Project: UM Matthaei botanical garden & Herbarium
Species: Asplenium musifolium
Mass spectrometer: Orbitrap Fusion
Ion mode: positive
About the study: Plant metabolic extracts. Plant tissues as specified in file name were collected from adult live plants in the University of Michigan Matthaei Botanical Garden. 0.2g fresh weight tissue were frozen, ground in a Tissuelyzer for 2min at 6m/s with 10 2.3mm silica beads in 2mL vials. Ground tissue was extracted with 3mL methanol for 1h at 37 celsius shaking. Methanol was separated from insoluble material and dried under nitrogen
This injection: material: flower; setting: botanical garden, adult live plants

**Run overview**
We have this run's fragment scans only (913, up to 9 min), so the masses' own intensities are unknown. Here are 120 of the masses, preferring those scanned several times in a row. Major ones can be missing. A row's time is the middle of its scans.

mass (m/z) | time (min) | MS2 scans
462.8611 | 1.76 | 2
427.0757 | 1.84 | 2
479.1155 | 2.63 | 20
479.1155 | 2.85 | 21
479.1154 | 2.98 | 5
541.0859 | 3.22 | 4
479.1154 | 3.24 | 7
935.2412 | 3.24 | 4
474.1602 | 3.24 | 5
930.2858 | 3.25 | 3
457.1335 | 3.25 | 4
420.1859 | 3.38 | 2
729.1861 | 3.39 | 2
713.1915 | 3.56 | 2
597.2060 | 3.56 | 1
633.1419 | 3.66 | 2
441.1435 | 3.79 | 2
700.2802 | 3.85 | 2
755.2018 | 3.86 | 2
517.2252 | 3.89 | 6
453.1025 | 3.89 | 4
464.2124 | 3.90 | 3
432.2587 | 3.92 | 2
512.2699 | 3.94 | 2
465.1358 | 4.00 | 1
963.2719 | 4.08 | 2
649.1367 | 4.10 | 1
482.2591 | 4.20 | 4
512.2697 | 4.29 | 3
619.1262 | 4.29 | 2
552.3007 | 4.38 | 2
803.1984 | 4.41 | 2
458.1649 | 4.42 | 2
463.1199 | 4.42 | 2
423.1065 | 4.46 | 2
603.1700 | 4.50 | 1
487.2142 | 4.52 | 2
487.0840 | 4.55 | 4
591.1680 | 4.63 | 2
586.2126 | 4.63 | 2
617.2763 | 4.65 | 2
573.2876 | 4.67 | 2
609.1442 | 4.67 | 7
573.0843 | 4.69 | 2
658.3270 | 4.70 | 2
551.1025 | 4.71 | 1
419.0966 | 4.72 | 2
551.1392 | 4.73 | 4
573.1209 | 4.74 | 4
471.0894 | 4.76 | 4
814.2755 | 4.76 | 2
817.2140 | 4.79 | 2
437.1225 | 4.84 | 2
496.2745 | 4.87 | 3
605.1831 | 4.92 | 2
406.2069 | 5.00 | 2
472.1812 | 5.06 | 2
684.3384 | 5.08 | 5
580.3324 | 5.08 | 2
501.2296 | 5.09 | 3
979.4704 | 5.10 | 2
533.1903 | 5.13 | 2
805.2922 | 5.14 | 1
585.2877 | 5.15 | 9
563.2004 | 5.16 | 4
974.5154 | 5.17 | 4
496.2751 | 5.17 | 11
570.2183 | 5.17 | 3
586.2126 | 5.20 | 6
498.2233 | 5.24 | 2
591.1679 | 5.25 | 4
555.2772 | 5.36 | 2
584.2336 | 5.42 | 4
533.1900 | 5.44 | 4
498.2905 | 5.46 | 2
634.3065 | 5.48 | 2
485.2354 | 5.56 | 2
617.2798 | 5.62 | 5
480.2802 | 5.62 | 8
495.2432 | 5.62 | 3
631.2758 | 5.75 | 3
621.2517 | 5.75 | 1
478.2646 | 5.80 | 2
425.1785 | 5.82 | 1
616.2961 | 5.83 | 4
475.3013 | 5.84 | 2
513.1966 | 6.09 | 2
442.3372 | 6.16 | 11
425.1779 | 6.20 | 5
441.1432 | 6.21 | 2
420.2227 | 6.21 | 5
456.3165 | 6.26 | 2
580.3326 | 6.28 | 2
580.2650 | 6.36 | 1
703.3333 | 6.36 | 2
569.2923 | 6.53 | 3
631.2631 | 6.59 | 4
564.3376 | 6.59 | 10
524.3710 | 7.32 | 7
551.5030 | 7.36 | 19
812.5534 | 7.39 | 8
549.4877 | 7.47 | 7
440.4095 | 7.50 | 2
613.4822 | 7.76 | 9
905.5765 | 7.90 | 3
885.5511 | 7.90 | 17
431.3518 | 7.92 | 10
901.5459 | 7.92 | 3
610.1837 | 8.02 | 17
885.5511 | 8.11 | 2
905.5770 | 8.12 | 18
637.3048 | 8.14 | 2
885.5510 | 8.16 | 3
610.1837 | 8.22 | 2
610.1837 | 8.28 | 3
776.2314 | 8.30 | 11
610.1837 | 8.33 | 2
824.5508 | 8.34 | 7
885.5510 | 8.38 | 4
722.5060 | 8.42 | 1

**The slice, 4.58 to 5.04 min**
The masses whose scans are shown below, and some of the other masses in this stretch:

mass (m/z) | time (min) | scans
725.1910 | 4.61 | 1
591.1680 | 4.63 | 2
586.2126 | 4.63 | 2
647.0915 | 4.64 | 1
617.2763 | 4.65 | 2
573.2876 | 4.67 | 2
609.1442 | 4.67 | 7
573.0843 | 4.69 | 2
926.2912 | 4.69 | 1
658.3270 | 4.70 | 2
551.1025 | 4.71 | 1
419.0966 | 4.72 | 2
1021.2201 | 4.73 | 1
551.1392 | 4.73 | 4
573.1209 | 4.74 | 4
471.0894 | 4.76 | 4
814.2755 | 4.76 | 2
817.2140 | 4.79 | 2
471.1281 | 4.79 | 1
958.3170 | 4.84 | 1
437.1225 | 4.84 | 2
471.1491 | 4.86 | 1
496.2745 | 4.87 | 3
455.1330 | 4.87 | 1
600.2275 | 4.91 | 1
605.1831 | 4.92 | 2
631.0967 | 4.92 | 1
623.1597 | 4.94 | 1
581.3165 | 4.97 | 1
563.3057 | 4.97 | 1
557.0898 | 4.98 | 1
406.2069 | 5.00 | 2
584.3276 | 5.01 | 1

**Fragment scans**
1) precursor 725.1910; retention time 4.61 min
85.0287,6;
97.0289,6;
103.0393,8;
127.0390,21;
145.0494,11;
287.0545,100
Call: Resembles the [M+H]+ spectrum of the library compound (O=c1c(OC2OC(CO)C(O)C(OC3OC(CO)C(O)C(O)C3OC3OCC(O)C(O)C3O)C2O)c(-c2ccc(O)cc2)oc2cc(O)cc(O)c12, m/z 743.2029); the precursor differs by -H2O. That gives C32H37O19+. Reads as water lost: an anhydro form, or an in-source dehydration ion of the same compound. The scaffold is a hypothesis.
Peak formulas, by exact mass:
  85.0287 C4H5O2+
  97.0289 C5H5O2+
  127.0390 C6H7O3+
  145.0494 C6H9O4+
  287.0545 C15H11O6+

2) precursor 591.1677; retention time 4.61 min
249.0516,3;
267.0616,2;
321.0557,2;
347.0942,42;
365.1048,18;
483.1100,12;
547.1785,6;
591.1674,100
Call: Likely formula C26H32O14 ([M+Na]+, ion C26H32NaO14+). (p = 0.99).
Chance of each structure for C26H32O14 [M+Na]+:
  O=C(OCc1ccccc1)c1c(O)cccc1OC1OC(COC2OC(CO)C(O)C(O)C2O)C(O)C(O)C1O (in silico) 13%
  none of these 87%
Peak formulas, by exact mass:
  249.0516 C14H10NaO3+
  347.0942 C12H20NaO10+
  365.1048 C12H22NaO11+
  483.1100 C19H24NaO13+
  547.1785 C25H32NaO12+
  591.1674 C26H32NaO14+ (precursor)

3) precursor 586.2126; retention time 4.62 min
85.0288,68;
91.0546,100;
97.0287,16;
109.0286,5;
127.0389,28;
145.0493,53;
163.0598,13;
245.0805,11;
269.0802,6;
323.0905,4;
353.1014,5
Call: Appears at about the same time as scan 2, and together they fit one molecule, C26H32O14, as [M+Na]+ there and [M+NH4]+ here. That would make the ion C26H36NO14+.
Peak formulas, by exact mass:
  85.0288 C4H5O2+
  91.0546 C7H7+
  97.0287 C5H5O2+
  109.0286 C6H5O2+
  127.0389 C6H7O3+
  145.0493 C6H9O4+
  163.0598 C6H11O5+
  245.0805 C14H13O4+
  269.0802 C16H13O4+

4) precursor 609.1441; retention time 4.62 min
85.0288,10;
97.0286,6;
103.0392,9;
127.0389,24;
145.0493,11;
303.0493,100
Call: [M+H]+ of C27H28O16; a weak lead is CC(O)(CC(=O)O)CC(=O)OCC1OC(Oc2c(-c3ccc(O)c(O)c3)oc3cc(O)cc(O)c3c2=O)C(O)C(O)C1O or something close to it. (p = 0.52).
Chance of each structure for C27H28O16 [M+H]+:
  CC(O)(CC(=O)O)CC(=O)OCC1OC(Oc2c(-c3ccc(O)c(O)c3)oc3cc(O)cc(O)c3c2=O)C(O)C(O)C1O 34%
  none of these 66%
Peak formulas, by exact mass:
  85.0288 C4H5O2+
  97.0286 C5H5O2+
  103.0392 C4H7O3+
  127.0389 C6H7O3+
  145.0493 C6H9O4+
  303.0493 C15H11O7+

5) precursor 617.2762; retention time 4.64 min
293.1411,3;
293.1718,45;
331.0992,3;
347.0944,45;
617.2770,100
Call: Tentative composition C27H46NaO14+. (p = 0.53).
Peak formulas, by exact mass:
  293.1718 C15H26NaO4+
  331.0992 C12H20NaO9+
  347.0944 C12H20NaO10+
  617.2770 C27H46NaO14+ (precursor)

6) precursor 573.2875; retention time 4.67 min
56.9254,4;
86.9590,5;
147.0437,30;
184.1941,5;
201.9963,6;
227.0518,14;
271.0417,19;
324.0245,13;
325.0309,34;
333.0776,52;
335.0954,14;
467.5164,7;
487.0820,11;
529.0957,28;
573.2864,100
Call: Tentative composition C26H46NaO12+. This scan alone may not settle the call.

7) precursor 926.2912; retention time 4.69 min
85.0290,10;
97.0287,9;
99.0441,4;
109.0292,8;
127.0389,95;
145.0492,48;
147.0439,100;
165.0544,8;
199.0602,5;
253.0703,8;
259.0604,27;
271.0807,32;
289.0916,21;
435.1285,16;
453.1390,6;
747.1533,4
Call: Tentative composition C41H52NO23+. Another ion of the same compound would help confirm this. (p = 0.59).
Peak formulas, by exact mass:
  85.0290 C4H5O2+
  97.0287 C5H5O2+
  99.0441 C5H7O2+
  109.0292 C6H5O2+
  127.0389 C6H7O3+
  145.0492 C6H9O4+
  147.0439 C9H7O2+
  165.0544 C9H9O3+
  199.0602 C9H11O5+
  253.0703 C12H13O6+
  259.0604 C14H11O5+
  271.0807 C12H15O7+
  289.0916 C12H17O8+
  435.1285 C21H23O10+
  453.1390 C21H25O11+

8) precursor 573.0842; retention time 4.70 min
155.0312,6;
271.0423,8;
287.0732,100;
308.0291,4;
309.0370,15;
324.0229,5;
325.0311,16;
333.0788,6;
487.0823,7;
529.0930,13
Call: The ion is C24H22NaO15+. This scan alone may not settle the call.

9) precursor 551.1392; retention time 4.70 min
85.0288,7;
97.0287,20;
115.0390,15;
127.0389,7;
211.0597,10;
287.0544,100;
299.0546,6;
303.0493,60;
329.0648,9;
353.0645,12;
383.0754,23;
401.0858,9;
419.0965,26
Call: [M+H]+ of C25H26O14; a weak lead is O=c1c(OC2OC(CO)C(O)C2OC2OCC(O)C(O)C2O)c(-c2ccc(O)cc2)oc2cc(O)cc(O)c12 or something close to it. (p = 0.52).
Chance of each structure for C25H26O14 [M+H]+:
  O=c1c(OC2OC(CO)C(O)C2OC2OCC(O)C(O)C2O)c(-c2ccc(O)cc2)oc2cc(O)cc(O)c12 14%
  O=c1c(OC2OCC(O)C(O)C2OC2OCC(O)C(O)C2O)c(-c2ccc(O)cc2)oc2cc(O)cc(O)c12 4%
  none of these 82%
Peak formulas, by exact mass:
  85.0288 C4H5O2+
  97.0287 C5H5O2+
  115.0390 C5H7O3+
  127.0389 C6H7O3+
  211.0597 C10H11O5+
  287.0544 C15H11O6+
  299.0546 C16H11O6+
  303.0493 C15H11O7+
  329.0648 C17H13O7+
  353.0645 C19H13O7+
  383.0754 C20H15O8+
  401.0858 C20H17O9+
  419.0965 C20H19O10+

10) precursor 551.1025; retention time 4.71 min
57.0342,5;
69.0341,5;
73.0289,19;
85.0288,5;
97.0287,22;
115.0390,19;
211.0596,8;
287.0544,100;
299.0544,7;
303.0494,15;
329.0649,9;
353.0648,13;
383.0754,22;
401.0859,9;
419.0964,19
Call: Likely formula C24H22O15 ([M+H]+, ion C24H23O15+). (p = 0.93).
Peak formulas, by exact mass:
  57.0342 C3H5O+
  69.0341 C4H5O+
  73.0289 C3H5O2+
  85.0288 C4H5O2+
  97.0287 C5H5O2+
  115.0390 C5H7O3+
  211.0596 C10H11O5+
  287.0544 C15H11O6+
  299.0544 C16H11O6+
  303.0494 C15H11O7+
  329.0649 C17H13O7+
  353.0648 C19H13O7+
  383.0754 C20H15O8+
  401.0859 C20H17O9+
  419.0964 C20H19O10+

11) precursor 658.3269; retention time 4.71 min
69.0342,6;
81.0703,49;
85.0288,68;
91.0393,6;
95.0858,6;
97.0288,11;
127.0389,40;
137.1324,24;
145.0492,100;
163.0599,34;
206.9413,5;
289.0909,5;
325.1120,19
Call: Likely formula C28H48O16 ([M+NH4]+, ion C28H52NO16+). (p = 0.99).
Peak formulas, by exact mass:
  69.0342 C4H5O+
  81.0703 C6H9+
  85.0288 C4H5O2+
  91.0393 C3H7O3+
  95.0858 C7H11+
  97.0288 C5H5O2+
  127.0389 C6H7O3+
  137.1324 C10H17+
  145.0492 C6H9O4+
  163.0599 C6H11O5+
  289.0909 C12H17O8+
  325.1120 C12H21O10+

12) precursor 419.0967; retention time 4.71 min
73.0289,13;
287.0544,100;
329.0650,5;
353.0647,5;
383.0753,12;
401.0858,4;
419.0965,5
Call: The ion is C20H19O10+. (p = 1.00).
Peak formulas, by exact mass:
  73.0289 C3H5O2+
  287.0544 C15H11O6+
  329.0650 C17H13O7+
  353.0647 C19H13O7+
  383.0753 C20H15O8+
  401.0858 C20H17O9+
  419.0965 C20H19O10+ (precursor)

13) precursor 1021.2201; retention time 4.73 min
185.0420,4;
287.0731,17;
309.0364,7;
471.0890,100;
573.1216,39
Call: Likely formula C39H51O28P ([M+Na]+, ion C39H51NaO28P+). (p = 0.80).
Peak formulas, by exact mass:
  185.0420 C6H10NaO5+
  287.0731 C10H16NaO8+

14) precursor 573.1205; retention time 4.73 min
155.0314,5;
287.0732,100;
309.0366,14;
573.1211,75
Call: Elutes with scan 9, and together they fit one molecule, C25H26O14, as [M+H]+ there and [M+Na]+ here. So this ion is probably C25H26NaO14+.
Chance of each structure for C25H26O14 [M+Na]+:
  O=c1c(OC2OC(CO)C(O)C2OC2OCC(O)C(O)C2O)c(-c2ccc(O)cc2)oc2cc(O)cc(O)c12 12%
  none of these 88%
Peak formulas, by exact mass:
  155.0314 C5H8NaO4+
  287.0732 C10H16NaO8+
  309.0366 C15H10NaO6+
  573.1211 C25H26NaO14+ (precursor)

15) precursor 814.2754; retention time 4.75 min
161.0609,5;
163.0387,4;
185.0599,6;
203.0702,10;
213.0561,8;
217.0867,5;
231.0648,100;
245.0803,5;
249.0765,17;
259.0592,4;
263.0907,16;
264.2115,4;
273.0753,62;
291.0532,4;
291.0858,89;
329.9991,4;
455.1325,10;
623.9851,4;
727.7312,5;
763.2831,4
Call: Likely formula C36H44O20 ([M+NH4]+, ion C36H48NO20+). (p = 0.75).
Chance of each structure for C36H44O20 [M+NH4]+:
  CC(=O)OCC1OC(OC2(COC(C)=O)OC(CO)C(O)C2OC(=O)c2ccccc2)C(OC2OC(CO)C(O)C(O)C2O)C(O)C1OC(=O)c1ccccc1 20%
  O=C(C=Cc1ccc(O)cc1)OCC1OC(Oc2ccc(C=CC(=O)OCC3OC(O)C(O)C(OC4OC(CO)C(O)C(O)C4O)C3O)cc2)C(O)C(O)C1O 3%
  none of these 77%
Peak formulas, by exact mass:
  161.0609 C10H9O2+
  163.0387 C9H7O3+
  185.0599 C12H9O2+
  203.0702 C12H11O3+
  217.0867 C13H13O3+
  231.0648 C13H11O4+
  245.0803 C14H13O4+
  249.0765 C13H13O5+
  259.0592 C14H11O5+
  263.0907 C14H15O5+
  273.0753 C15H13O5+
  291.0858 C15H15O6+
  455.1325 C24H23O9+

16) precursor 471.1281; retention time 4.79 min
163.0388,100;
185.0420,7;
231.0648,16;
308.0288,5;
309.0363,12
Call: Tentative composition C24H23O10+. (p = 0.73).
Peak formulas, by exact mass:
  163.0388 C9H7O3+
  231.0648 C13H11O4+

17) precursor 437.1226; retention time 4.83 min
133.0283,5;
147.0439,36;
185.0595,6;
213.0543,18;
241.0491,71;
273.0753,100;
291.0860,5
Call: Likely formula C24H20O8 ([M+H]+, ion C24H21O8+). (p = 0.71).
Peak formulas, by exact mass:
  133.0283 C8H5O2+
  147.0439 C9H7O2+
  185.0595 C12H9O2+
  213.0543 C13H9O3+
  241.0491 C14H9O4+
  273.0753 C15H13O5+
  291.0860 C15H15O6+

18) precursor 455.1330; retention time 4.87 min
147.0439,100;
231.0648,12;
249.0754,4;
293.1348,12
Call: Tentative composition C24H23O9+. (p = 0.79).
Peak formulas, by exact mass:
  147.0439 C9H7O2+
  231.0648 C13H11O4+
  249.0754 C13H13O5+

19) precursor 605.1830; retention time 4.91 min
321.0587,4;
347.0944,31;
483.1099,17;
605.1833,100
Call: Tentative composition C27H34NaO14+. (p = 0.83).
Peak formulas, by exact mass:
  321.0587 C13H14NaO8+
  347.0944 C12H20NaO10+
  483.1099 C19H24NaO13+
  605.1833 C27H34NaO14+ (precursor)

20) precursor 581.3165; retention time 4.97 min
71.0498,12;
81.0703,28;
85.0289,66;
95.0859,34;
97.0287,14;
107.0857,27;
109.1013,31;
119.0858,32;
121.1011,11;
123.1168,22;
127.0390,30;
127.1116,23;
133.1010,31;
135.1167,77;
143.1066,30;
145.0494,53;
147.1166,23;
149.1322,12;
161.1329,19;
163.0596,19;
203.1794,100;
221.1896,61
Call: The ion is C27H49O13+. (p = 0.99).
Peak formulas, by exact mass:
  71.0498 C4H7O+
  81.0703 C6H9+
  85.0289 C4H5O2+
  95.0859 C7H11+
  97.0287 C5H5O2+
  107.0857 C8H11+
  109.1013 C8H13+
  119.0858 C9H11+
  121.1011 C9H13+
  123.1168 C9H15+
  127.0390 C6H7O3+
  127.1116 C8H15O+
  133.1010 C10H13+
  135.1167 C10H15+
  143.1066 C8H15O2+
  145.0494 C6H9O4+
  147.1166 C11H15+
  149.1322 C11H17+
  161.1329 C12H17+
  163.0596 C6H11O5+
  203.1794 C15H23+
  221.1896 C15H25O+

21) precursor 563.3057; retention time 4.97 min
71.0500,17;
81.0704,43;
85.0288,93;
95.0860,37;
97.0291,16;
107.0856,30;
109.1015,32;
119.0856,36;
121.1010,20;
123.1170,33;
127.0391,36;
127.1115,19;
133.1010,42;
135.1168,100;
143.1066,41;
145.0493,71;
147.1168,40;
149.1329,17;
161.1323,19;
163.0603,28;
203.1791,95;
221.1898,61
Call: The ion is C27H47O12+. (p = 1.00).
Peak formulas, by exact mass:
  71.0500 C4H7O+
  81.0704 C6H9+
  85.0288 C4H5O2+
  95.0860 C7H11+
  97.0291 C5H5O2+
  107.0856 C8H11+
  109.1015 C8H13+
  119.0856 C9H11+
  121.1010 C9H13+
  123.1170 C9H15+
  127.0391 C6H7O3+
  127.1115 C8H15O+
  133.1010 C10H13+
  135.1168 C10H15+
  143.1066 C8H15O2+
  145.0493 C6H9O4+
  147.1168 C11H15+
  149.1329 C11H17+
  161.1323 C12H17+
  163.0603 C6H11O5+
  203.1791 C15H23+
  221.1898 C15H25O+

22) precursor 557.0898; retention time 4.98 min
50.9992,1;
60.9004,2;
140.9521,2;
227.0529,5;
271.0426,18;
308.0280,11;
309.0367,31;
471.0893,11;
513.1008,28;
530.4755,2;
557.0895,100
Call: Likely formula C24H22O14 ([M+Na]+, ion C24H22NaO14+). (p = 0.99).
Chance of each structure for C24H22O14 [M+Na]+:
  UNII-Y21Y84KXUM, O=C(O)CC(=O)OCC1OC(Oc2c(-c3ccc(O)cc3)oc3cc(O)cc(O)c3c2=O)C(O)C(O)C1O 49%
  O=C(O)CC(=O)OC1C(O)C(CO)OC(Oc2c(-c3ccc(O)cc3)oc3cc(O)cc(O)c3c2=O)C1O 13%
  O=C(O)CC(=O)OC1C(CO)OC(Oc2c(-c3ccc(O)cc3)oc3cc(O)cc(O)c3c2=O)C(O)C1O 11%
  none of these 27%
Peak formulas, by exact mass:
  227.0529 C8H12NaO6+
  271.0426 C9H12NaO8+
  308.0280 C15H9NaO6+•
  309.0367 C15H10NaO6+
  471.0893 C21H20NaO11+
  513.1008 C23H22NaO12+
  557.0895 C24H22NaO14+ (precursor)

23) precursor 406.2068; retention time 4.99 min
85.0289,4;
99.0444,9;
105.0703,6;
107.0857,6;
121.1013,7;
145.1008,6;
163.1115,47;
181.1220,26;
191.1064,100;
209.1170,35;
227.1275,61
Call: Likely formula C18H28O9 ([M+NH4]+, ion C18H32NO9+). (p = 0.99).
Chance of each structure for C18H28O9 [M+NH4]+:
  12:4+3O fatty acyl hexoside, O=C(O)CC1CCC(=O)C1CC=CCCOC1OC(CO)C(O)C(O)C1O 6%
  CC=CC(CC1C(=O)CCC1CC(=O)O)OC1OC(CO)C(O)C(O)C1O 5%
  none of these 89%
Peak formulas, by exact mass:
  85.0289 C4H5O2+
  99.0444 C5H7O2+
  105.0703 C8H9+
  107.0857 C8H11+
  121.1013 C9H13+
  145.1008 C11H13+
  163.1115 C11H15O+
  181.1220 C11H17O2+
  191.1064 C12H15O2+
  209.1170 C12H17O3+
  227.1275 C12H19O4+

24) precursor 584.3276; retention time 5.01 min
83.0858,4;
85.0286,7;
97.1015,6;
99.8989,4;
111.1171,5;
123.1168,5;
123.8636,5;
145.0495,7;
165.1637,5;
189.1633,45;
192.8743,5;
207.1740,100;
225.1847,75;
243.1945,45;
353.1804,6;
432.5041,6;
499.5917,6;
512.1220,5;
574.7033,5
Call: Likely formula C26H46O13 ([M+NH4]+, ion C26H50NO13+). (p = 0.95).
Peak formulas, by exact mass:
  83.0858 C6H11+
  85.0286 C4H5O2+
  97.1015 C7H13+
  111.1171 C8H15+
  123.1168 C9H15+
  145.0495 C6H9O4+
  165.1637 C12H21+
  189.1633 C14H21+
  207.1740 C14H23O+
  225.1847 C14H25O2+
  243.1945 C14H27O3+
  353.1804 C15H29O9+

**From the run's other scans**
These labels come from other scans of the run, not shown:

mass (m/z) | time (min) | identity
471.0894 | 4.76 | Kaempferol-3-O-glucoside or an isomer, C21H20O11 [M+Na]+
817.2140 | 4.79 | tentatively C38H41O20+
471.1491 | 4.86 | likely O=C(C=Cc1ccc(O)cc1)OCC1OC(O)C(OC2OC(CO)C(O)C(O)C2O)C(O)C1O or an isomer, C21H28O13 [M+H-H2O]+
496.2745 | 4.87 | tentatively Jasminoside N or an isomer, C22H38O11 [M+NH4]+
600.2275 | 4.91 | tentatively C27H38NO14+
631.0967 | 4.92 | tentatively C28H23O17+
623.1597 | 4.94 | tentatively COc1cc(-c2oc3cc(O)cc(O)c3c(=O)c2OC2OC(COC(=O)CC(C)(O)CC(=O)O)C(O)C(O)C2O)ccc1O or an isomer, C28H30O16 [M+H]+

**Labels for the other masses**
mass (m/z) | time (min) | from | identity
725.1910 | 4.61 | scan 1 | C32H37O19+
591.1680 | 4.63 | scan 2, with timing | probably [M+Na]+ of the molecule that gives 586.2126 (C26H32O14)
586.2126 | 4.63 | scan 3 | probably C26H32O14 [M+NH4]+
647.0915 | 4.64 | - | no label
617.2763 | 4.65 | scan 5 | tentatively C27H46NaO14+
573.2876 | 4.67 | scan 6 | tentatively C26H46NaO12+
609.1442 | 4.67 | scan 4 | tentatively CC(O)(CC(=O)O)CC(=O)OCC1OC(Oc2c(-c3ccc(O)c(O)c3)oc3cc(O)cc(O)c3c2=O)C(O)C(O)C1O or an isomer, C27H28O16 [M+H]+
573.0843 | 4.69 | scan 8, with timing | probably [M+Na]+ of the molecule that gives 551.1025 (C24H22O15)
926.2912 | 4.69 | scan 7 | tentatively C41H52NO23+
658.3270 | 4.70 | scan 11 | probably C28H48O16 [M+NH4]+
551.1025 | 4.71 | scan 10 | probably C24H22O15 [M+H]+
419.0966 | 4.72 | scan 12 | C20H19O10+
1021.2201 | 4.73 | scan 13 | probably C39H51O28P [M+Na]+
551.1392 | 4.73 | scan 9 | tentatively O=c1c(OC2OC(CO)C(O)C2OC2OCC(O)C(O)C2O)c(-c2ccc(O)cc2)oc2cc(O)cc(O)c12 or an isomer, C25H26O14 [M+H]+
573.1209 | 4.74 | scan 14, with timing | probably [M+Na]+ of the molecule that gives 551.1392 (C25H26O14)
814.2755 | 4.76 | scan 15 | probably C36H44O20 [M+NH4]+
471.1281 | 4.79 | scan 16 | tentatively C24H23O10+
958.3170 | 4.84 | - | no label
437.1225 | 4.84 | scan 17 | probably C24H20O8 [M+H]+
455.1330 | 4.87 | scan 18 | tentatively C24H23O9+
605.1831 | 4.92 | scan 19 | tentatively C27H34NaO14+
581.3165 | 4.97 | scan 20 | C27H49O13+
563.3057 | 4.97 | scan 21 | C27H47O12+
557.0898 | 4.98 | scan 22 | probably C24H22O14 [M+Na]+
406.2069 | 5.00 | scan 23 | probably C18H28O9 [M+NH4]+
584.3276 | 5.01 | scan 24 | probably C26H46O13 [M+NH4]+

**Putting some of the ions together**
- At 4.63 min, 2 masses probably come from one molecule, C26H32O14: 586.2126 [M+NH4]+ and 591.1680 [M+Na]+.
- At 4.71 min, 2 masses probably come from one molecule, C24H22O15: 551.1025 [M+H]+ and 573.0843 [M+Na]+.
- At 4.73 min, 2 masses probably come from one molecule, tentatively O=c1c(OC2OC(CO)C(O)C2OC2OCC(O)C(O)C2O)c(-c2ccc(O)cc2)oc2cc(O)cc(O)c12 or an isomer (C25H26O14): 551.1392 [M+H]+ and 573.1209 [M+Na]+.